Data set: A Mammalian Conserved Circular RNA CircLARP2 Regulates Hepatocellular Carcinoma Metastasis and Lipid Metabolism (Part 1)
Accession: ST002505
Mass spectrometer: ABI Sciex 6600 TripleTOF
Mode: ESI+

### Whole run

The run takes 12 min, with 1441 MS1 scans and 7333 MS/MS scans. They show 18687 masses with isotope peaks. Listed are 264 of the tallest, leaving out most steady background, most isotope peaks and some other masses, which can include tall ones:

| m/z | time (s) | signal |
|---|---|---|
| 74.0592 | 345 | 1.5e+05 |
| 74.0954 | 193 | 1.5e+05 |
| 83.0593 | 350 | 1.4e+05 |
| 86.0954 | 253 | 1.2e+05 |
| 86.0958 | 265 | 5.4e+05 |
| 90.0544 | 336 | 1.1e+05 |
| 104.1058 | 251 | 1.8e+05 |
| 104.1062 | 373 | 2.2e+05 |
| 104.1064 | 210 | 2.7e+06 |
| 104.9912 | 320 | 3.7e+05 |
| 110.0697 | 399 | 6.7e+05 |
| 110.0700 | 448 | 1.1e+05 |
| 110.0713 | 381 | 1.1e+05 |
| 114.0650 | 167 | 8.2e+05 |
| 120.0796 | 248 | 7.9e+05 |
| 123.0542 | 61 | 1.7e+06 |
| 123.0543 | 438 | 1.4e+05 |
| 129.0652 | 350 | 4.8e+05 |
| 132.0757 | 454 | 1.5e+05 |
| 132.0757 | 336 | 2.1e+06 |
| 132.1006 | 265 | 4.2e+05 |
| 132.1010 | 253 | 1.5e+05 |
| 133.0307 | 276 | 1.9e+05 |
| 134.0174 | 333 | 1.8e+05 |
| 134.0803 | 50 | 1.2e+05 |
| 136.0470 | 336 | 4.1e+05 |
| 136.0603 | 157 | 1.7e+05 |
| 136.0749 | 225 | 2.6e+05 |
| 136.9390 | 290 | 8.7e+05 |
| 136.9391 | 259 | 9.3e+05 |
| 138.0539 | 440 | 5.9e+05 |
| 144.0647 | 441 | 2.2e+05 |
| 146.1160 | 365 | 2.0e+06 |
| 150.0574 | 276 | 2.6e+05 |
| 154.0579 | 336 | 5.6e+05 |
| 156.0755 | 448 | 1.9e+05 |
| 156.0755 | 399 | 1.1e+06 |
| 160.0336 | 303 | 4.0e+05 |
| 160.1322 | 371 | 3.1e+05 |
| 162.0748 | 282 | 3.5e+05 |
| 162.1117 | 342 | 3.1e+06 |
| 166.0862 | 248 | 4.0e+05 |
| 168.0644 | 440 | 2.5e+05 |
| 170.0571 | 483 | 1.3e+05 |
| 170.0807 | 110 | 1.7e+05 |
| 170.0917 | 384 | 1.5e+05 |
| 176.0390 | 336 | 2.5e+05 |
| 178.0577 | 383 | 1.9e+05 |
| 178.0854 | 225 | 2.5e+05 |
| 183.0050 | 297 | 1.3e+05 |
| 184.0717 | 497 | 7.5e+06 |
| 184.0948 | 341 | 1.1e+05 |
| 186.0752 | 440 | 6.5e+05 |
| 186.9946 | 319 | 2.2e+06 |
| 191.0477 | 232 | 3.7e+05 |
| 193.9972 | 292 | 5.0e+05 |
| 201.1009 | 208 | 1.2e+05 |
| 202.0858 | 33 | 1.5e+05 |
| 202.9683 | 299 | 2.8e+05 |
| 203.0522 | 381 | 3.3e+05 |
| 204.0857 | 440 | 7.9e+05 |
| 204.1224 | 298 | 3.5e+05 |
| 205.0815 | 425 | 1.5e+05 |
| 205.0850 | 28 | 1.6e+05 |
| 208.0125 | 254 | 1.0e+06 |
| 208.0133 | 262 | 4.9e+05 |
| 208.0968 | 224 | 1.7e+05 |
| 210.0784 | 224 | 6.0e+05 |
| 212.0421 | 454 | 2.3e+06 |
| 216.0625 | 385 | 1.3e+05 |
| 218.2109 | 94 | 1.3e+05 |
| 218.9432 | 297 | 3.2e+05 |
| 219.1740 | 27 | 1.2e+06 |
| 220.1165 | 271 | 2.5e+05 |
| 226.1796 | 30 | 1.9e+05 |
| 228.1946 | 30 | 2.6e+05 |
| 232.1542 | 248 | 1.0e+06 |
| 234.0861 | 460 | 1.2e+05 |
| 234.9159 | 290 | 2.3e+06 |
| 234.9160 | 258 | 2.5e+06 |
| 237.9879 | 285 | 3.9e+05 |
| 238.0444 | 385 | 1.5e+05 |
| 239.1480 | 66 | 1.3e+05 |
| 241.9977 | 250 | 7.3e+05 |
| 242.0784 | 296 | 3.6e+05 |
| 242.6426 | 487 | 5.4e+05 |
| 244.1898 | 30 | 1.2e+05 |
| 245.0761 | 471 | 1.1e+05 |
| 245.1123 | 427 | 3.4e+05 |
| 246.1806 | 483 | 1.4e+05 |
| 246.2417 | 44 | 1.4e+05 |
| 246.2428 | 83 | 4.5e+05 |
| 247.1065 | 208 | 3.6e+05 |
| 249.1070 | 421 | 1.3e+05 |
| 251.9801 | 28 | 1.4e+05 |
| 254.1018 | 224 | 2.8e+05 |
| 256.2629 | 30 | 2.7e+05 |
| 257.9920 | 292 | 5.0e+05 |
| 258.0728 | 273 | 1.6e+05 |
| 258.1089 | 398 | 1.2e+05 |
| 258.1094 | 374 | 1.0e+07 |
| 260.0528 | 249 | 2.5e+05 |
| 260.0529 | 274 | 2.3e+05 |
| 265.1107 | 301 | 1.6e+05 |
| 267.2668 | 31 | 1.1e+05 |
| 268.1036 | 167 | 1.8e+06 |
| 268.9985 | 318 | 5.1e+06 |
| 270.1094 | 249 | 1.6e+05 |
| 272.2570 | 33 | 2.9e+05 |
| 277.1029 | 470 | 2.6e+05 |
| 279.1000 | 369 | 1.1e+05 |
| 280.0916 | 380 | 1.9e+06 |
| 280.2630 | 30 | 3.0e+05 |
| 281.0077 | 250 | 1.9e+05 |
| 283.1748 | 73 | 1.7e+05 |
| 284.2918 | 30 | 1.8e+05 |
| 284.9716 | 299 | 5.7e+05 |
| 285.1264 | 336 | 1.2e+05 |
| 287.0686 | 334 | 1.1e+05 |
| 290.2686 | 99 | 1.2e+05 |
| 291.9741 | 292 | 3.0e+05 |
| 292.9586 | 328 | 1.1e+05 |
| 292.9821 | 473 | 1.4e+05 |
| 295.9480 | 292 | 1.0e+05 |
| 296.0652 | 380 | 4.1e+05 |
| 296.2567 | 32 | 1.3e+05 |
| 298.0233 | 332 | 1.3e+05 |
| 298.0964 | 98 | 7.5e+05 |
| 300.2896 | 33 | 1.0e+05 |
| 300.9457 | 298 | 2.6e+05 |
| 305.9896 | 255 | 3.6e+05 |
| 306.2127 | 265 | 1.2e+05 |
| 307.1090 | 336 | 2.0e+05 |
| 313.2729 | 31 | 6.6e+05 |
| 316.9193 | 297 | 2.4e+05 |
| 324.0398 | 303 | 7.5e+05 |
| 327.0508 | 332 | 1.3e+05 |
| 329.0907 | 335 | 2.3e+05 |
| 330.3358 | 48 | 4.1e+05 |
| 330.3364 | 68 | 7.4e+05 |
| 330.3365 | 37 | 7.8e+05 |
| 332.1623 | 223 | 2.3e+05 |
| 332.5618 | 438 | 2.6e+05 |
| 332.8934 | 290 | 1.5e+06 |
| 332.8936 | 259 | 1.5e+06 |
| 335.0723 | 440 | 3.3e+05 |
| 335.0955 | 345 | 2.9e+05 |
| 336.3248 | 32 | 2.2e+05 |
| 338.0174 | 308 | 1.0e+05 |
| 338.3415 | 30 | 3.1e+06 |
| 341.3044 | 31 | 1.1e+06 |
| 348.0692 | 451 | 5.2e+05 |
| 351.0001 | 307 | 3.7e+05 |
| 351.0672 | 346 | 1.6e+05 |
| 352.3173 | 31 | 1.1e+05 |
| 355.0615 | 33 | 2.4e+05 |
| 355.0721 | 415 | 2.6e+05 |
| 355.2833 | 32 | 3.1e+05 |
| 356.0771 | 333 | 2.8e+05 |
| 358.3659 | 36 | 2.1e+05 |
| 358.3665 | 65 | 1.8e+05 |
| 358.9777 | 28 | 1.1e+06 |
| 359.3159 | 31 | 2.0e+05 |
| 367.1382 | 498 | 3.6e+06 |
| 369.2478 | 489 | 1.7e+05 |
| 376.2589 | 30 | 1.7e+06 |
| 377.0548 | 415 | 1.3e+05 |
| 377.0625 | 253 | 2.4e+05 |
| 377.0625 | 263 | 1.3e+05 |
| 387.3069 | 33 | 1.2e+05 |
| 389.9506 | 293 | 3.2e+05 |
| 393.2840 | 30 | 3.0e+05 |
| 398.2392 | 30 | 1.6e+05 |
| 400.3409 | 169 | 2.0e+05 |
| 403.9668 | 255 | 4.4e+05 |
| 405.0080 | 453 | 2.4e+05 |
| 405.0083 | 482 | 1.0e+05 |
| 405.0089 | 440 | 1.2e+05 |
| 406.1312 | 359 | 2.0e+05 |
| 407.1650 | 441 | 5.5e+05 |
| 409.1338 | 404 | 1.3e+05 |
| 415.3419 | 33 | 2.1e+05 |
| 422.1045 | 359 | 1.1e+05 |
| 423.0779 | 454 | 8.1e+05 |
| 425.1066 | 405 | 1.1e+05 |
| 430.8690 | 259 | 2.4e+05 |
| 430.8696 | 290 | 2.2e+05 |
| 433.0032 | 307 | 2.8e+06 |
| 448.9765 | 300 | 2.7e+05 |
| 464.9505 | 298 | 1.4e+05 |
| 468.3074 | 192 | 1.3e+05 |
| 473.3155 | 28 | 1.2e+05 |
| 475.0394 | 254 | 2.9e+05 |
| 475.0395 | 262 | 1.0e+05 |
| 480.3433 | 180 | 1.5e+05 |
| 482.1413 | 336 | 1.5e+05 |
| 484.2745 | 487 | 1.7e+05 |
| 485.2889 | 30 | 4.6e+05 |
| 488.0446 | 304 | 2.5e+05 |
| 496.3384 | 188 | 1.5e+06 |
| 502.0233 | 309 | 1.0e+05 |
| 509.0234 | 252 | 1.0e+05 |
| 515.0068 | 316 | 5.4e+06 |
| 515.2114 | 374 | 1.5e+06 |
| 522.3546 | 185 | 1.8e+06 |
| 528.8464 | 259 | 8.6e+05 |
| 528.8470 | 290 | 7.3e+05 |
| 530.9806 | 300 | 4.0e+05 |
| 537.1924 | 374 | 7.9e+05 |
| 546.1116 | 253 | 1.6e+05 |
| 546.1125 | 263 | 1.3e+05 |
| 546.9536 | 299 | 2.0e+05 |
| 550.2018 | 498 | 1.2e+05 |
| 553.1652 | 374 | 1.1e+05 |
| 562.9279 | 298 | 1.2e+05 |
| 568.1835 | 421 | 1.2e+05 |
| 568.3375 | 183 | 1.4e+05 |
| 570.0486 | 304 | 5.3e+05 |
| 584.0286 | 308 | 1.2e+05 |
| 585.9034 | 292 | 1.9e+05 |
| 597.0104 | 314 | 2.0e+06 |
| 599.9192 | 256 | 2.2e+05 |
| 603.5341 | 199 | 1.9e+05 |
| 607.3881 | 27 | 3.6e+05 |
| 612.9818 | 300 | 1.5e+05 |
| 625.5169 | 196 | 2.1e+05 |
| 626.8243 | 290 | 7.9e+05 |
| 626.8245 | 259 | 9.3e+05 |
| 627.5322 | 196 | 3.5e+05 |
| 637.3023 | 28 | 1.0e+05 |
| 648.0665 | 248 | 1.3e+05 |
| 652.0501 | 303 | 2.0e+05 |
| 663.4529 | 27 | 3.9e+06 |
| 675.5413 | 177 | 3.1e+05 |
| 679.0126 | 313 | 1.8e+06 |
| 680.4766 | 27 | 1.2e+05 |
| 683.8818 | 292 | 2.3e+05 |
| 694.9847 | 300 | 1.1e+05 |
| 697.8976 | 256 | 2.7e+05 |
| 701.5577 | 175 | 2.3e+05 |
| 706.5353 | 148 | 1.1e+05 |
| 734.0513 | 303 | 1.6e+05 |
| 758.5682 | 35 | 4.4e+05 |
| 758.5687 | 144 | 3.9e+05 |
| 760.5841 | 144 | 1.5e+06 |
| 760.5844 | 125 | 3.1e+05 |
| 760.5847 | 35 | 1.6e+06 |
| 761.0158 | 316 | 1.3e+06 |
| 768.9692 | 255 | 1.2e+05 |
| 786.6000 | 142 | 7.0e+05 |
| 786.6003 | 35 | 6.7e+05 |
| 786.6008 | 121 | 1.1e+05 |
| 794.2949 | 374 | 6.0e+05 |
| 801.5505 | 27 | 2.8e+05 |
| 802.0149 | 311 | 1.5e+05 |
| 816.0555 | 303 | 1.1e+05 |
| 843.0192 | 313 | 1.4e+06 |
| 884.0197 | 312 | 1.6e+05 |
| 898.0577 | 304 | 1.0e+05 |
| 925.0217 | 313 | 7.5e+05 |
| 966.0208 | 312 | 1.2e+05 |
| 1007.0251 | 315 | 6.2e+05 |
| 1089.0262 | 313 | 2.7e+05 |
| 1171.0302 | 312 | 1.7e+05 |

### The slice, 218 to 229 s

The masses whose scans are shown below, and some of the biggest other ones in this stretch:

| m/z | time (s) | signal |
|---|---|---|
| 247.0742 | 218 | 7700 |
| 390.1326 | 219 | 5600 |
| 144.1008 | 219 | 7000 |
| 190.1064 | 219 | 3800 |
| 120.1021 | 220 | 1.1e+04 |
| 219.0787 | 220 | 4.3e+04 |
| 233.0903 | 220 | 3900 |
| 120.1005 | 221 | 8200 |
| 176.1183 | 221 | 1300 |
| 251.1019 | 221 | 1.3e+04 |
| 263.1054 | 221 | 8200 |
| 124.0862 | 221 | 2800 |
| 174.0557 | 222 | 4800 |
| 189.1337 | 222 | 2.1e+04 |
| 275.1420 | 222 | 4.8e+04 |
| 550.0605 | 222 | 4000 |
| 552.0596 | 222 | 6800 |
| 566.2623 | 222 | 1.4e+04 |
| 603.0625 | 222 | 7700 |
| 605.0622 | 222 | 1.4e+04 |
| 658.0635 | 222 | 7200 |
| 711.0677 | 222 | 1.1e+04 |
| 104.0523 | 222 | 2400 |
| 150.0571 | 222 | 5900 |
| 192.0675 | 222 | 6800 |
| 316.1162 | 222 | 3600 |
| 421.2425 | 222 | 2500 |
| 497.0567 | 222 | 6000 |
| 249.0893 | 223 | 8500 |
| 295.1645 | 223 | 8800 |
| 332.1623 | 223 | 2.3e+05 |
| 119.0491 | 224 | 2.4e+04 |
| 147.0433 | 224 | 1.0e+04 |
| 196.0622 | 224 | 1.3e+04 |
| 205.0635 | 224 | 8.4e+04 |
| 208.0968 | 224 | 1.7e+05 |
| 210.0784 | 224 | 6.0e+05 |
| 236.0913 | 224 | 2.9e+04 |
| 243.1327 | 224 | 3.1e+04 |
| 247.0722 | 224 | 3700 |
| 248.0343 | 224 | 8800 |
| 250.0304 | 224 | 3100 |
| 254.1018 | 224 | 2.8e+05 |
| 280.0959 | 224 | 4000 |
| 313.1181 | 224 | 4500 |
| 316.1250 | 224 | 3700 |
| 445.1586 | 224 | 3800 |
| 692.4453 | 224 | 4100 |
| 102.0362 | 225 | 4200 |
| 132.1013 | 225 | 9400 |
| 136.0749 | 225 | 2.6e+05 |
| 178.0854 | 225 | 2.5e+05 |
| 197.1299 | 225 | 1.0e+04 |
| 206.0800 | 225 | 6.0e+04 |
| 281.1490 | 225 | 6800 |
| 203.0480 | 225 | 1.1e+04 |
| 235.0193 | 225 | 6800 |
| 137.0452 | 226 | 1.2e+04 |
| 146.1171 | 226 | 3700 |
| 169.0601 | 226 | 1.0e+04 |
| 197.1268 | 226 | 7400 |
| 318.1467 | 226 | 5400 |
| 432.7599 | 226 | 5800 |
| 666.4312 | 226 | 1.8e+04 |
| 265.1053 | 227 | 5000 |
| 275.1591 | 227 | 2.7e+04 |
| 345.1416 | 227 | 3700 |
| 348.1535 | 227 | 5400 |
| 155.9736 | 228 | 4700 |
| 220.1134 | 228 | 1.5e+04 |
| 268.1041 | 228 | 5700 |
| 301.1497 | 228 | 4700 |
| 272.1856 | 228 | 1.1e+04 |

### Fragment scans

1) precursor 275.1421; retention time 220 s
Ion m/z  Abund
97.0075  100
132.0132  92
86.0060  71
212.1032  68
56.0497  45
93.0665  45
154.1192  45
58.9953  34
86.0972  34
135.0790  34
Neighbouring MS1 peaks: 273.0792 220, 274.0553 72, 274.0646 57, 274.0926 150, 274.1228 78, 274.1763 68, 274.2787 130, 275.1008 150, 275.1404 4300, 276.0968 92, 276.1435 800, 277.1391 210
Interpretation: Likely formula C12H22N2O3S ([M+H]+, ion C12H23N2O3S+). Estimated probability 0.76. Class: Carboxylic acids and derivatives. A better scan would help confirm this.
Fragment ions: 135.0790 C9H11O+; 93.0665 C2H9N2O2+; 86.0972 C5H12N+; 86.0060 C3H4NS+; 58.9953 C2H3S+; 56.0497 C3H6N+
Ranked candidates for C12H22N2O3S [M+H]+: NC(=O)CCCCCCCC1NC(C(=O)O)CS1 (in silico) (0.11); other (0.89)

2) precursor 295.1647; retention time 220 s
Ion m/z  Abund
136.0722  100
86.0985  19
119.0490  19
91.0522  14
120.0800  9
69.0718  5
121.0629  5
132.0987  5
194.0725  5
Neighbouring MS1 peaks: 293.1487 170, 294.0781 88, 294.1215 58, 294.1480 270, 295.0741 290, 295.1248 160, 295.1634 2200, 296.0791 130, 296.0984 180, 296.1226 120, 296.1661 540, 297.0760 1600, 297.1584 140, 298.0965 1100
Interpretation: [M+H]+ of C15H22N2O4: H-Tyr-Leu-OH, CC(C)CC(NC(=O)C(N)Cc1ccc(O)cc1)C(=O)O, or an isomer much like it. Estimated probability 0.93. Class: Carboxylic acids and derivatives.
Fragment ions: 120.0800 C8H10N+; 119.0490 C8H7O+
Ranked candidates for C15H22N2O4 [M+H]+: H-Tyr-Leu-OH, CC(C)CC(NC(=O)C(N)Cc1ccc(O)cc1)C(=O)O (0.39); H-Tyr-Ile-OH, CCC(C)C(NC(=O)C(N)Cc1ccc(O)cc1)C(=O)O (0.09); other (0.52)

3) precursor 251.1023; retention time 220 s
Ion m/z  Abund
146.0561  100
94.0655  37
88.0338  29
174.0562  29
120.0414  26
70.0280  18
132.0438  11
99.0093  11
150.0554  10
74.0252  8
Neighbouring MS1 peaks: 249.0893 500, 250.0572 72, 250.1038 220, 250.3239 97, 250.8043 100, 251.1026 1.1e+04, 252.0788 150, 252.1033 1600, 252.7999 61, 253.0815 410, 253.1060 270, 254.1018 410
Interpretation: Likely 2-acetamido-4-(2-aminophenyl)-4-oxobutanoic acid, CC(=O)NC(CC(=O)c1ccccc1N)C(=O)O (C12H14N2O4, [M+H]+). Estimated probability 0.81. Class: Organooxygen compounds.
Fragment ions: 174.0562 C10H8NO2+; 150.0554 C8H8NO2+; 132.0438 C8H6NO+; 94.0655 C6H8N+ (piece *c1ccccc1N); 70.0280 C3H4NO+
Ranked candidates for C12H14N2O4 [M+H]+: 2-acetamido-4-(2-aminophenyl)-4-oxobutanoic acid, CC(=O)NC(CC(=O)c1ccccc1N)C(=O)O (0.81); other (0.19)

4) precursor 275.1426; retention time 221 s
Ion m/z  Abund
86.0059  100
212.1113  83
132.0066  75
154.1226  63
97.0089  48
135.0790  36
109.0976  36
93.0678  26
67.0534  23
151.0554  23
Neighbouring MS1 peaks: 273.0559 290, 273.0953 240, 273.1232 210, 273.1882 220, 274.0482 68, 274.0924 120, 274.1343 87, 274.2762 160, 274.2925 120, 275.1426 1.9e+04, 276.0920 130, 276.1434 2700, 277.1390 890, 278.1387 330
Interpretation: Likely formula C12H22N2O3S ([M+H]+, ion C12H23N2O3S+). Estimated probability 0.76. Class: Carboxylic acids and derivatives. A better scan would help confirm this.
Fragment ions: 212.1113 C11H18NOS+; 154.1226 C9H16NO+; 151.0554 C12H7+; 135.0790 C9H11O+; 86.0059 C3H4NS+; 67.0534 C5H7+
Ranked candidates for C12H22N2O3S [M+H]+: NC(=O)CCCCCCCC1NC(C(=O)O)CS1 (in silico) (0.11); other (0.89)

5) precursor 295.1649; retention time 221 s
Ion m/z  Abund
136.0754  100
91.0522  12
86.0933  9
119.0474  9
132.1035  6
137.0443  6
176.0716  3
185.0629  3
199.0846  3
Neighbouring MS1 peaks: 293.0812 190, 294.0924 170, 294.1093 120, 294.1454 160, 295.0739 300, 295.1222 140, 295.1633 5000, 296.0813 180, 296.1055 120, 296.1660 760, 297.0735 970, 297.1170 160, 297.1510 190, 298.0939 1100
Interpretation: [M+H]+ of C15H22N2O4; probably Ile-Tyr, CCC(C)C(N)C(=O)NC(Cc1ccc(O)cc1)C(=O)O or a near isomer. Estimated probability 0.70. Class: Carboxylic acids and derivatives. A better scan would help confirm this.
Fragment ions: 136.0754 C8H10NO+

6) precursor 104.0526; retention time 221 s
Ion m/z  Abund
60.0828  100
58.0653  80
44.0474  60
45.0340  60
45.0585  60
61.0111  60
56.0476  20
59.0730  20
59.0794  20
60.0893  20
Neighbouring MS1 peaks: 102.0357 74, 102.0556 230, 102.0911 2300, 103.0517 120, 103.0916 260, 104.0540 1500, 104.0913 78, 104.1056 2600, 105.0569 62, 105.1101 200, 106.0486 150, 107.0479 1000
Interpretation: Best ion formula, uncertain: C4H10NS+. Possibly formed in the source. Much of the strong signal is not assigned to this ion. The spectrum may be mixed.

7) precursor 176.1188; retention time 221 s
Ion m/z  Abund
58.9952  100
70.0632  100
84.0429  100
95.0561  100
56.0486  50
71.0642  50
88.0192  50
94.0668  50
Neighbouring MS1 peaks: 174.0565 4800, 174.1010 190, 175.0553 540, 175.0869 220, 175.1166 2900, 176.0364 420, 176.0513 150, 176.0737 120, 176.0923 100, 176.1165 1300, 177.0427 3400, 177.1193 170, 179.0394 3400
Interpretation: Best ion formula, uncertain: C10H14N3+. This ion alone may not settle the call. Much of the strong signal is not assigned to this ion.

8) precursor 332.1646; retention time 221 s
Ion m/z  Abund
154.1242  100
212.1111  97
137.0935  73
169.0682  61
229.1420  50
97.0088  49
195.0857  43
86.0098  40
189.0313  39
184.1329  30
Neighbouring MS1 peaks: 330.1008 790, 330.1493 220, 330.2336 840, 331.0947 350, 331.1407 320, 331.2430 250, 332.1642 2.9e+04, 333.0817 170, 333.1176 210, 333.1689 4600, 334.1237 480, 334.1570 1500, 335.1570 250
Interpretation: No formula scored well. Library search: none.

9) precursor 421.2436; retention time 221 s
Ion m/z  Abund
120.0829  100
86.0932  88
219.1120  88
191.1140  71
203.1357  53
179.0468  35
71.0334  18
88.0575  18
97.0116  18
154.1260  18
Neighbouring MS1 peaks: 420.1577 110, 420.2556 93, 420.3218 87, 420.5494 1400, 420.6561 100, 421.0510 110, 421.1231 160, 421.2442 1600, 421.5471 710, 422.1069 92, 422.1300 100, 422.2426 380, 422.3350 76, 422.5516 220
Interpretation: Best ion formula, uncertain: C21H33N4O5+. Much of the strong signal is not assigned to this ion. The spectrum may be mixed.

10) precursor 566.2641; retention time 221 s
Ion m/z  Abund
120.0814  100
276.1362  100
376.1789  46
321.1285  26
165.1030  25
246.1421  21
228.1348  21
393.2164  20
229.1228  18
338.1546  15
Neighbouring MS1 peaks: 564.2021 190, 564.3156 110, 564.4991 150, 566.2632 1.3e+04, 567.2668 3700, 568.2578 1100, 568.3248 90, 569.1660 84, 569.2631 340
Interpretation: Fragments with one fitting formula: 120.0814 C8H10N+. Tentative formulas, best first: C34H36N3O5+, score 0.18. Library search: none.

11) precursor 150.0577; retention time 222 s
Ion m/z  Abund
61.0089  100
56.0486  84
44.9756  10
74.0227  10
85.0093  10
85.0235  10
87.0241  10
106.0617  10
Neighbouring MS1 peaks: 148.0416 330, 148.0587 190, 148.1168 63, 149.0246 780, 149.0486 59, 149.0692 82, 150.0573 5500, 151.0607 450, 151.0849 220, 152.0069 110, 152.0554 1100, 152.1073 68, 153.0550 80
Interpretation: Level 2: Methionine | C5H11NO2S | [M+H]+ | CSCCC(N)C(=O)O Regioisomers cannot be ruled out by MS2. Belongs to Organic acids and derivatives > Carboxylic acids and derivatives.
Fragment ions: 74.0227 C2H4NO2+; 56.0486 C3H6N+

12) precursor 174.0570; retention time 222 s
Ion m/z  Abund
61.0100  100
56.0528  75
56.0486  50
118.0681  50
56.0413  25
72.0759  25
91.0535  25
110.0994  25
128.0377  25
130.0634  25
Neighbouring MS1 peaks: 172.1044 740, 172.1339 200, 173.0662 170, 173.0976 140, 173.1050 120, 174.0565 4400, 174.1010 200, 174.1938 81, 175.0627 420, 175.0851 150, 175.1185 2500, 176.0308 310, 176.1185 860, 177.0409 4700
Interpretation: Appears at about the same time as scan 3, whose fragments include this mass, so it may be a piece broken off in the ion source. Going by this scan only: Best ion formula, uncertain: C7H12NO2S+. This ion alone may not settle the call.

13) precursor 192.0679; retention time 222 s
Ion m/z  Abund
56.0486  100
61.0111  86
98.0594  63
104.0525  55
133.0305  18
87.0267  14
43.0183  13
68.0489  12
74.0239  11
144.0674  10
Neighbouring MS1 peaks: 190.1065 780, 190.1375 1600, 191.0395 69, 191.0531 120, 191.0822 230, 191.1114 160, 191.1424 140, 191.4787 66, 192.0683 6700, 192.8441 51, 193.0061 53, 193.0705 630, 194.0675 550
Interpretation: Putatively N-acetyl-dl-methionine (C7H13NO3S, [M+H]+): C(CSC)C(NC(C)=O)C(=O)O. (Carboxylic acids and derivatives).
Fragment ions: 133.0305 C5H9O2S+ (piece *C(CCSC)C(=O)O); 104.0525 C4H10NS+; 98.0594 C5H8NO+; 87.0267 C4H7S+; 74.0239 C2H4NO2+; 68.0489 C4H6N+; 61.0111 C2H5S+; 56.0486 C3H6N+; 43.0183 C2H3O+

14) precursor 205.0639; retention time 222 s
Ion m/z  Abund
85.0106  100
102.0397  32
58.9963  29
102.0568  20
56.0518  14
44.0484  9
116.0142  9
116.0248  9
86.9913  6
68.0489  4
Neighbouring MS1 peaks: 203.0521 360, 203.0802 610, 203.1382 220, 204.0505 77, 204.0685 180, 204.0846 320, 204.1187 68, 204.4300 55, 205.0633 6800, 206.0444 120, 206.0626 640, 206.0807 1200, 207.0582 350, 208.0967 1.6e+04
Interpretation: Likely formula C7H12N2O3S ([M+H]+, ion C7H13N2O3S+). Estimated probability 0.75. Class: Carboxylic acids and derivatives.
Fragment ions: 85.0106 C4H5S+; 58.9963 C2H3S+; 44.0484 C2H6N+
Ranked candidates for C7H12N2O3S [M+H]+: 2-[(2-methyl-1,3-thiazolidine-4-carbonyl)amino]acetic acid, CC1NC(C(=O)NCC(=O)O)CS1 (0.24); C=CSCC(N)C(=O)NCC(=O)O (in silico) (0.04); other (0.72)

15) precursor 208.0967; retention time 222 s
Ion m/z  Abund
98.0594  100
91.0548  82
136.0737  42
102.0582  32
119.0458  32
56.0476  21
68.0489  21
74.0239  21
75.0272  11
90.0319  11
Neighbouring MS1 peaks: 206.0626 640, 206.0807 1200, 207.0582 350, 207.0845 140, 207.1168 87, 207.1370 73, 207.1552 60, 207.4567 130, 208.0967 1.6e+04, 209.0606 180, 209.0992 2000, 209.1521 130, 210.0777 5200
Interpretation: Ion formula C11H14NO3+; adduct and structure open. Estimated probability 0.99.
Fragment ions: 98.0594 C5H8NO+; 91.0548 C7H7+; 74.0239 C2H4NO2+; 68.0489 C4H6N+

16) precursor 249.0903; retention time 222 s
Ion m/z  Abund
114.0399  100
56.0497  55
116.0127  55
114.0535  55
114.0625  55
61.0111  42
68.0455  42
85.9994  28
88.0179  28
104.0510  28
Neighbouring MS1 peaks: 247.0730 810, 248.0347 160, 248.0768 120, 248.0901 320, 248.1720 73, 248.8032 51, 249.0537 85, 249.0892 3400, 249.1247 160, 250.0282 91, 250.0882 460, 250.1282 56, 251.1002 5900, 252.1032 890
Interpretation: Best ion formula, uncertain: C9H17N2O4S+. A better scan would help confirm this.

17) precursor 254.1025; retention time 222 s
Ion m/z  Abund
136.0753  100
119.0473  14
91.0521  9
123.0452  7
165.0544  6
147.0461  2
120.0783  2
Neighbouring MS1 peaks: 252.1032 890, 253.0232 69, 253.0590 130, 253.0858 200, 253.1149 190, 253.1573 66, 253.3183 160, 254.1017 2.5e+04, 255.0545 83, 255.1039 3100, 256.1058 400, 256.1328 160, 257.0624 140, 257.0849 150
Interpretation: [M+H]+ of C12H15NO5; best candidate, uncertain: N-Lactoyl-tyrosine (N-Lac-Tyr), CC(O)C(=O)NC(Cc1ccc(O)cc1)C(=O)O. Estimated probability 0.67. Class: Carboxylic acids and derivatives.
Fragment ions: 165.0544 C9H9O3+; 136.0753 C8H10NO+; 123.0452 C7H7O2+
Ranked candidates for C12H15NO5 [M+H]+: N-Lactoyl-tyrosine (N-Lac-Tyr), CC(O)C(=O)NC(Cc1ccc(O)cc1)C(=O)O (0.67); other (0.33)

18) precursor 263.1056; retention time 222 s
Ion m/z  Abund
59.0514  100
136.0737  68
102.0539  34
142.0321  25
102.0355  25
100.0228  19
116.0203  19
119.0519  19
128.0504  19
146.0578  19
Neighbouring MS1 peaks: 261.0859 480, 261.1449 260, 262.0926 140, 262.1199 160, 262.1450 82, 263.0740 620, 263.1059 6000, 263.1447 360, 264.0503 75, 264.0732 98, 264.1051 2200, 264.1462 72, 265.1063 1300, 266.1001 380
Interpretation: Fragments with one fitting formula: 128.0504 C9H6N+, 102.0539 C4H8NO2+. No formula scored well. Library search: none.

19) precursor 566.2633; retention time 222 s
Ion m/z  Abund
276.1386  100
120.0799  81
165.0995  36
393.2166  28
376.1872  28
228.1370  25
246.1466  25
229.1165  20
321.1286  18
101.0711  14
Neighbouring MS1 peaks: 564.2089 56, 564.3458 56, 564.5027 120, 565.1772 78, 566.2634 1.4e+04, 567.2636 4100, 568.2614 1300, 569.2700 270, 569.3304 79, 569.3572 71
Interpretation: Fragments with one fitting formula: 101.0711 C4H9N2O+. Tentative formulas, best first: C34H36N3O5+, score 0.18. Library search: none.

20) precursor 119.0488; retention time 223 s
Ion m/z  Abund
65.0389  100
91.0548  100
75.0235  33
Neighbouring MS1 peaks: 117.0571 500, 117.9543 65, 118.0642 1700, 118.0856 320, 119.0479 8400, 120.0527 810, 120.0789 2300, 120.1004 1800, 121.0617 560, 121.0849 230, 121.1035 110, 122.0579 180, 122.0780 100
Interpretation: Likely formula C8H6O ([M+H]+, ion C8H7O+). Estimated probability 0.86.
Fragment ions: 91.0548 C7H7+; 65.0389 C5H5+
Ranked candidates: Benzofuran, c1ccc2occc2c1 as [M+H]+ (0.12); Phenylacetic acid, O=C(O)Cc1ccccc1 as [M+H-H2O]+ (0.05); Isobenzofuran, c1ccc2cocc2c1 as [M+H]+ (0.05); 2-[(E)-but-1-en-3-ynyl]furan, C#CC=Cc1ccco1 as [M+H]+ (0.04); other (0.74)

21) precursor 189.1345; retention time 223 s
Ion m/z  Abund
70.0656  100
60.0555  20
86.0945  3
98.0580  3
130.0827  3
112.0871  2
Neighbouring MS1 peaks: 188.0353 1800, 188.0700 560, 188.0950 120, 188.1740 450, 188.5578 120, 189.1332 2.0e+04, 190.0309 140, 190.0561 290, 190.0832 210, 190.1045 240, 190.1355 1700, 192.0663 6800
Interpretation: Likely formula C7H16N4O2 ([M+H]+, ion C7H17N4O2+). Estimated probability 0.99. Class: Carboxylic acids and derivatives.
Fragment ions: 70.0656 C4H8N+
Ranked candidates for C7H16N4O2 [M+H]+: Arginine methyl ester, COC(=O)C(N)CCCN=C(N)N (0.11); other (0.89)

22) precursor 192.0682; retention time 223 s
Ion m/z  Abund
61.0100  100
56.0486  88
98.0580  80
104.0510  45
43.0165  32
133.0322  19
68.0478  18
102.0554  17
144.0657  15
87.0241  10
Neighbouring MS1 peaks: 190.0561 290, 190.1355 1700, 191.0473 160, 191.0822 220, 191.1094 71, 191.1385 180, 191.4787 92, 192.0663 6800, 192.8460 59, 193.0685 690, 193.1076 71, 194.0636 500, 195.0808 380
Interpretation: C7H13NO3S, seen as [M+H]+. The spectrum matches N-acetyl-dl-methionine, CSCCC(NC(C)=O)C(=O)O (MSI level 2). Class: Carboxylic acids and derivatives.
Fragment ions: 144.0657 C6H10NO3+; 133.0322 C5H9O2S+ (piece *C(CCSC)C(=O)O); 102.0554 C4H8NO2+; 61.0100 C2H5S+; 56.0486 C3H6N+; 43.0165 C2H3O+

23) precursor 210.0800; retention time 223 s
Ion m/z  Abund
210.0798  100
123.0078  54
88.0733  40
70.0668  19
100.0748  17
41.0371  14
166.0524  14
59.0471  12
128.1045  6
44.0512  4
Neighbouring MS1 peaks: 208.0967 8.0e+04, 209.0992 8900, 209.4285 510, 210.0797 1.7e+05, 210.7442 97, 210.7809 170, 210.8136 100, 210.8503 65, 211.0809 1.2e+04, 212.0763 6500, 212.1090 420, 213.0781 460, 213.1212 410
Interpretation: Ion formula C7H16NO4S+; adduct and structure open. A better scan would help confirm this.

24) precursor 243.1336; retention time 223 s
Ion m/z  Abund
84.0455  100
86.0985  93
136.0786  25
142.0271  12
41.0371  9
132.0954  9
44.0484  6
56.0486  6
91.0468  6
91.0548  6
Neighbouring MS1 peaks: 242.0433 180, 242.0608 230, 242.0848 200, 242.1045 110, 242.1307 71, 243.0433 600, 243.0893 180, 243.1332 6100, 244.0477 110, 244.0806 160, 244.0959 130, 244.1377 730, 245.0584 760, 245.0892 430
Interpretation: Ion formula C11H19N2O4+; adduct and structure open. A better scan would help confirm this. Much of the strong signal is not assigned to this ion.

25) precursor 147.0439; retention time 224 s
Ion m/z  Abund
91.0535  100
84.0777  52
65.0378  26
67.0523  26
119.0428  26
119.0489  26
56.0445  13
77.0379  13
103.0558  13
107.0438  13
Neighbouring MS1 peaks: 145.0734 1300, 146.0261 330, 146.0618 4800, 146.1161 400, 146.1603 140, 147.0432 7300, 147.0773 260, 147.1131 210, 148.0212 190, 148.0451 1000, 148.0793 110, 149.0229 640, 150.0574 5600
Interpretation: Ion formula C9H7O2+; adduct and structure open. Possibly formed in the source. Estimated probability 0.99.
Fragment ions: 119.0489 C8H7O+; 91.0535 C7H7+; 77.0379 C6H5+; 65.0378 C5H5+

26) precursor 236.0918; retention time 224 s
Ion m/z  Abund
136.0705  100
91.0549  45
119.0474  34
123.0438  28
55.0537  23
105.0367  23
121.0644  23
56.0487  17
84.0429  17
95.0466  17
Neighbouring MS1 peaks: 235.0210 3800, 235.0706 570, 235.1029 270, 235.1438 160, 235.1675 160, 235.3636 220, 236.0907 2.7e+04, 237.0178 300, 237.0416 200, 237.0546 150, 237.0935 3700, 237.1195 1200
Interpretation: Best ion formula, uncertain: C12H14NO4+. A better scan would help confirm this. Much of the strong signal is not assigned to this ion.

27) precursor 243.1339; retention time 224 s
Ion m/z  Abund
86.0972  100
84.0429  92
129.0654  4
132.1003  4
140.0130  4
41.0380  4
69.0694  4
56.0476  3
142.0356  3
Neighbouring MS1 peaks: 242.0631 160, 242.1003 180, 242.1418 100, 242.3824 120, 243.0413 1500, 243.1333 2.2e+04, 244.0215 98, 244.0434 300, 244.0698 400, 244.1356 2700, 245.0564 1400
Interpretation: Ion formula C11H19N2O4+; adduct and structure open. Estimated probability 1.00. Class: Carboxylic acids and derivatives.
Fragment ions: 132.1003 C6H14NO2+; 129.0654 C5H9N2O2+; 86.0972 C5H12N+; 84.0429 C4H6NO+

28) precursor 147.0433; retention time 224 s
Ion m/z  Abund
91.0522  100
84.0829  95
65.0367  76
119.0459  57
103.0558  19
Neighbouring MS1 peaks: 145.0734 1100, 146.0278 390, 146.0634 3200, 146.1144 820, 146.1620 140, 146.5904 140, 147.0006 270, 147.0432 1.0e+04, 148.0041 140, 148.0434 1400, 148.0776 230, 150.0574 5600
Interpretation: Ion formula C9H7O2+; adduct and structure open. Possibly formed in the source. Much of the strong signal is not assigned to this ion.

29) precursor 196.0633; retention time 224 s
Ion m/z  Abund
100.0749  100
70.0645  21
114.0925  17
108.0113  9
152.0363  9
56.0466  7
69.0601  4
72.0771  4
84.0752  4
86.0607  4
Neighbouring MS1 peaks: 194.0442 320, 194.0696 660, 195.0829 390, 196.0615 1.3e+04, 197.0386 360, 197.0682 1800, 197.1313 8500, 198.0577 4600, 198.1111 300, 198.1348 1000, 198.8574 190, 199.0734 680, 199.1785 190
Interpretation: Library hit: MES; C6H13NO4S; [M+H]+; C1CN(CCS(=O)(=O)O)CCO1. Regioisomers cannot be ruled out by MS2. Compound class: Organoheterocyclic compounds / Oxazinanes.
Fragment ions: 152.0363 C4H10NO3S+; 114.0925 C6H12NO+ (piece *CCN1CCOCC1); 108.0113 C2H6NO2S+; 100.0749 C5H10NO+ methylene-morpholinium; 86.0607 C4H8NO+ (piece *N1CCOCC1); 70.0645 C4H8N+

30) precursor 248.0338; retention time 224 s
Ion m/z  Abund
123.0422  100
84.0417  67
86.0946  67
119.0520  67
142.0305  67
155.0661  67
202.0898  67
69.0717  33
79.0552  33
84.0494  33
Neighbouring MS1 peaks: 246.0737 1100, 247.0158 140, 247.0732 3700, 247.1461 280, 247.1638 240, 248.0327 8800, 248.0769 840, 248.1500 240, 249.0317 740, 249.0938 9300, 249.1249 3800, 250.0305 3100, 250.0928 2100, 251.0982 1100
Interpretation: Best ion formula, uncertain: C7H15KNO4S+. This ion alone may not settle the call.

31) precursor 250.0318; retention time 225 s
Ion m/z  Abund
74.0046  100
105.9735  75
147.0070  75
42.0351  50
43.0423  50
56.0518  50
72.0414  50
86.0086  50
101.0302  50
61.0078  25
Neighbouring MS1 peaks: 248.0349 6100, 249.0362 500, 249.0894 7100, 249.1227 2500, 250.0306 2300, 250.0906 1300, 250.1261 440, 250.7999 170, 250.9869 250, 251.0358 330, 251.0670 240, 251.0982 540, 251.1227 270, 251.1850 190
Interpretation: Fragments with one fitting formula: 42.0351 C2H4N+. No formula scored well. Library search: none.

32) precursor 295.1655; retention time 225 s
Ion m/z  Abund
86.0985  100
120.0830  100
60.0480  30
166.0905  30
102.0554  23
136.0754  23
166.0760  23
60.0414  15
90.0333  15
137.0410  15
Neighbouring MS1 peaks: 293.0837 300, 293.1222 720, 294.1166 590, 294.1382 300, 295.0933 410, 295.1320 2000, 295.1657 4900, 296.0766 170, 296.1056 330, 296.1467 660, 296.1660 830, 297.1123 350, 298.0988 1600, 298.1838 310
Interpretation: Best ion formula, uncertain: C15H23N2O4+. Much of the strong signal is not assigned to this ion.

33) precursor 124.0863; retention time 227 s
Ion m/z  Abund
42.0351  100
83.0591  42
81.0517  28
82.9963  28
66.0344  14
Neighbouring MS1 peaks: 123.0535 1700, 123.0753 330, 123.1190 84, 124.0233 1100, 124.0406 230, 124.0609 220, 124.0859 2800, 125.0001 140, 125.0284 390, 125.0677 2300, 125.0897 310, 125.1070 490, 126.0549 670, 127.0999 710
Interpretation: Best ion formula, uncertain: C6H10N3+. Estimated probability 0.52.
Fragment ions: 83.0591 C4H7N2+; 66.0344 C4H4N+; 42.0351 C2H4N+

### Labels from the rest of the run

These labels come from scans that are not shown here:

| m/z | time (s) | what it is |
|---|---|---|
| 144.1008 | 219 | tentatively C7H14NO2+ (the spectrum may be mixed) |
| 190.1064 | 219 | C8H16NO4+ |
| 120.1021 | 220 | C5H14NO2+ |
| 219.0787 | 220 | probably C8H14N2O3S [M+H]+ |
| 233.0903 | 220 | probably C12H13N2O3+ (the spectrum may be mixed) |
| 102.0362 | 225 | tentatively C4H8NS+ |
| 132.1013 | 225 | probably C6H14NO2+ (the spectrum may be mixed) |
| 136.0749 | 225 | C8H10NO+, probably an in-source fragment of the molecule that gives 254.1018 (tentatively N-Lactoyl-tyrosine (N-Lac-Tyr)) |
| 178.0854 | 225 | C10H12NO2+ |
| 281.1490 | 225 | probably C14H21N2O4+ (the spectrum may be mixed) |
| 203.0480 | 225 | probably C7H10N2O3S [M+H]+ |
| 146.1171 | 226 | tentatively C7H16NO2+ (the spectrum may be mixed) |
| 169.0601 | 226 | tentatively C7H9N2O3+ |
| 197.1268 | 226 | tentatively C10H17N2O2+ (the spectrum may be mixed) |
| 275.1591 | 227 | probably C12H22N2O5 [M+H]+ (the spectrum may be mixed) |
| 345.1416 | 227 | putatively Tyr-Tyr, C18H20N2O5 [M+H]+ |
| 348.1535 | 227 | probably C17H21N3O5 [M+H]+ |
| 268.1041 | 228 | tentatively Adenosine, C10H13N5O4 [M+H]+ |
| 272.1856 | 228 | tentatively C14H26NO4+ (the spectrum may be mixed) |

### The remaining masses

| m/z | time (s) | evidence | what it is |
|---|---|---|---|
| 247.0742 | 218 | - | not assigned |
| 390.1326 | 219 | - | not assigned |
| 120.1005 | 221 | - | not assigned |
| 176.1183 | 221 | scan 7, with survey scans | probably an isotope peak of 175.1177, and not the ion that its scan alone suggests |
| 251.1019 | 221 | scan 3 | likely 2-acetamido-4-(2-aminophenyl)-4-oxobutanoic acid, C12H14N2O4 [M+H]+ |
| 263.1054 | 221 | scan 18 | not assigned |
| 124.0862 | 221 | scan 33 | tentatively C6H10N3+ |
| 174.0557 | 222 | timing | probably an in-source fragment of the molecule that gives 251.1019 (C12H14N2O4) |
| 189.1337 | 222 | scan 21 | probably C7H16N4O2 [M+H]+ |
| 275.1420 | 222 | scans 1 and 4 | probably C12H22N2O3S [M+H]+ |
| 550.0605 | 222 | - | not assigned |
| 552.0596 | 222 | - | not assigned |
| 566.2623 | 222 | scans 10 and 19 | not assigned |
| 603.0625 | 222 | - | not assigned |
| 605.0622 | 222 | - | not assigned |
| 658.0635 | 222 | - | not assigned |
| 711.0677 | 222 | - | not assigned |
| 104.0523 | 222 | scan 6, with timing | C4H10NS+, probably an in-source fragment of the molecule that gives 192.0675 (putatively N-acetyl-dl-methionine) |
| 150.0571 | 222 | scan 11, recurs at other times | putatively Methionine, C5H11NO2S [M+H]+ (perhaps background, or a peak's tail) |
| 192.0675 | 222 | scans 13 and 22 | putatively N-acetyl-dl-methionine, C7H13NO3S [M+H]+ |
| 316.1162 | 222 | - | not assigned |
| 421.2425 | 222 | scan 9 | tentatively C21H33N4O5+ (the spectrum may be mixed) |
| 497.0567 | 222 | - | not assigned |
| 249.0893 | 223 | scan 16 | tentatively C9H17N2O4S+ |
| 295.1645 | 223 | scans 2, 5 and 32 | H-Tyr-Leu-OH or an isomer, C15H22N2O4 [M+H]+ |
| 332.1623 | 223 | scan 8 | not assigned |
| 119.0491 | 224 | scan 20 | probably C8H6O [M+H]+ |
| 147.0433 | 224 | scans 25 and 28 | C9H7O2+ |
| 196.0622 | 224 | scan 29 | putatively MES, C6H13NO4S [M+H]+, usually a lab contaminant |
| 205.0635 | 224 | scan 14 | probably C7H12N2O3S [M+H]+ |
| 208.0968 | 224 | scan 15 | C11H14NO3+ |
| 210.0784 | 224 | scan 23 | probably C7H16NO4S+ |
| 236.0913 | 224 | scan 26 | tentatively C12H14NO4+ (the spectrum may be mixed) |
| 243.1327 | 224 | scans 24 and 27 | probably C11H19N2O4+ (the spectrum may be mixed) |
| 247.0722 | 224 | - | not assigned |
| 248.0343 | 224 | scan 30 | tentatively C7H15KNO4S+ |
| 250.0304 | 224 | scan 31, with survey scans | probably an isotope peak of 248.0343 |
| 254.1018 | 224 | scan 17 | tentatively N-Lactoyl-tyrosine (N-Lac-Tyr), C12H15NO5 [M+H]+ |
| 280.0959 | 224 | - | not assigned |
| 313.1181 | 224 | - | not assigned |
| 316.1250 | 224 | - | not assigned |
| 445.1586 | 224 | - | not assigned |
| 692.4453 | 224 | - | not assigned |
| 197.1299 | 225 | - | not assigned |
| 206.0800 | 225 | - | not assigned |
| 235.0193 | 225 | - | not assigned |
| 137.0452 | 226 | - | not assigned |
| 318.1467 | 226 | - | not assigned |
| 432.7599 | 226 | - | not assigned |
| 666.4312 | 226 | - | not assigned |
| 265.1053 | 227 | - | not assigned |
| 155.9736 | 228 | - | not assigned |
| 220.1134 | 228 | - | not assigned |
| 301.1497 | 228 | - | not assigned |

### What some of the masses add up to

- At 221 s, 2 masses probably come from one molecule, likely 2-acetamido-4-(2-aminophenyl)-4-oxobutanoic acid (C12H14N2O4): 251.1019 [M+H]+ and 174.0557 fragment.
- At 222 s, 2 masses probably come from one molecule, putatively N-acetyl-dl-methionine (C7H13NO3S): 192.0675 [M+H]+ and 104.0523 fragment.
- At 224 s, 2 masses probably come from one molecule, tentatively N-Lactoyl-tyrosine (N-Lac-Tyr) (C12H15NO5): 254.1018 [M+H]+ and 136.0749 fragment.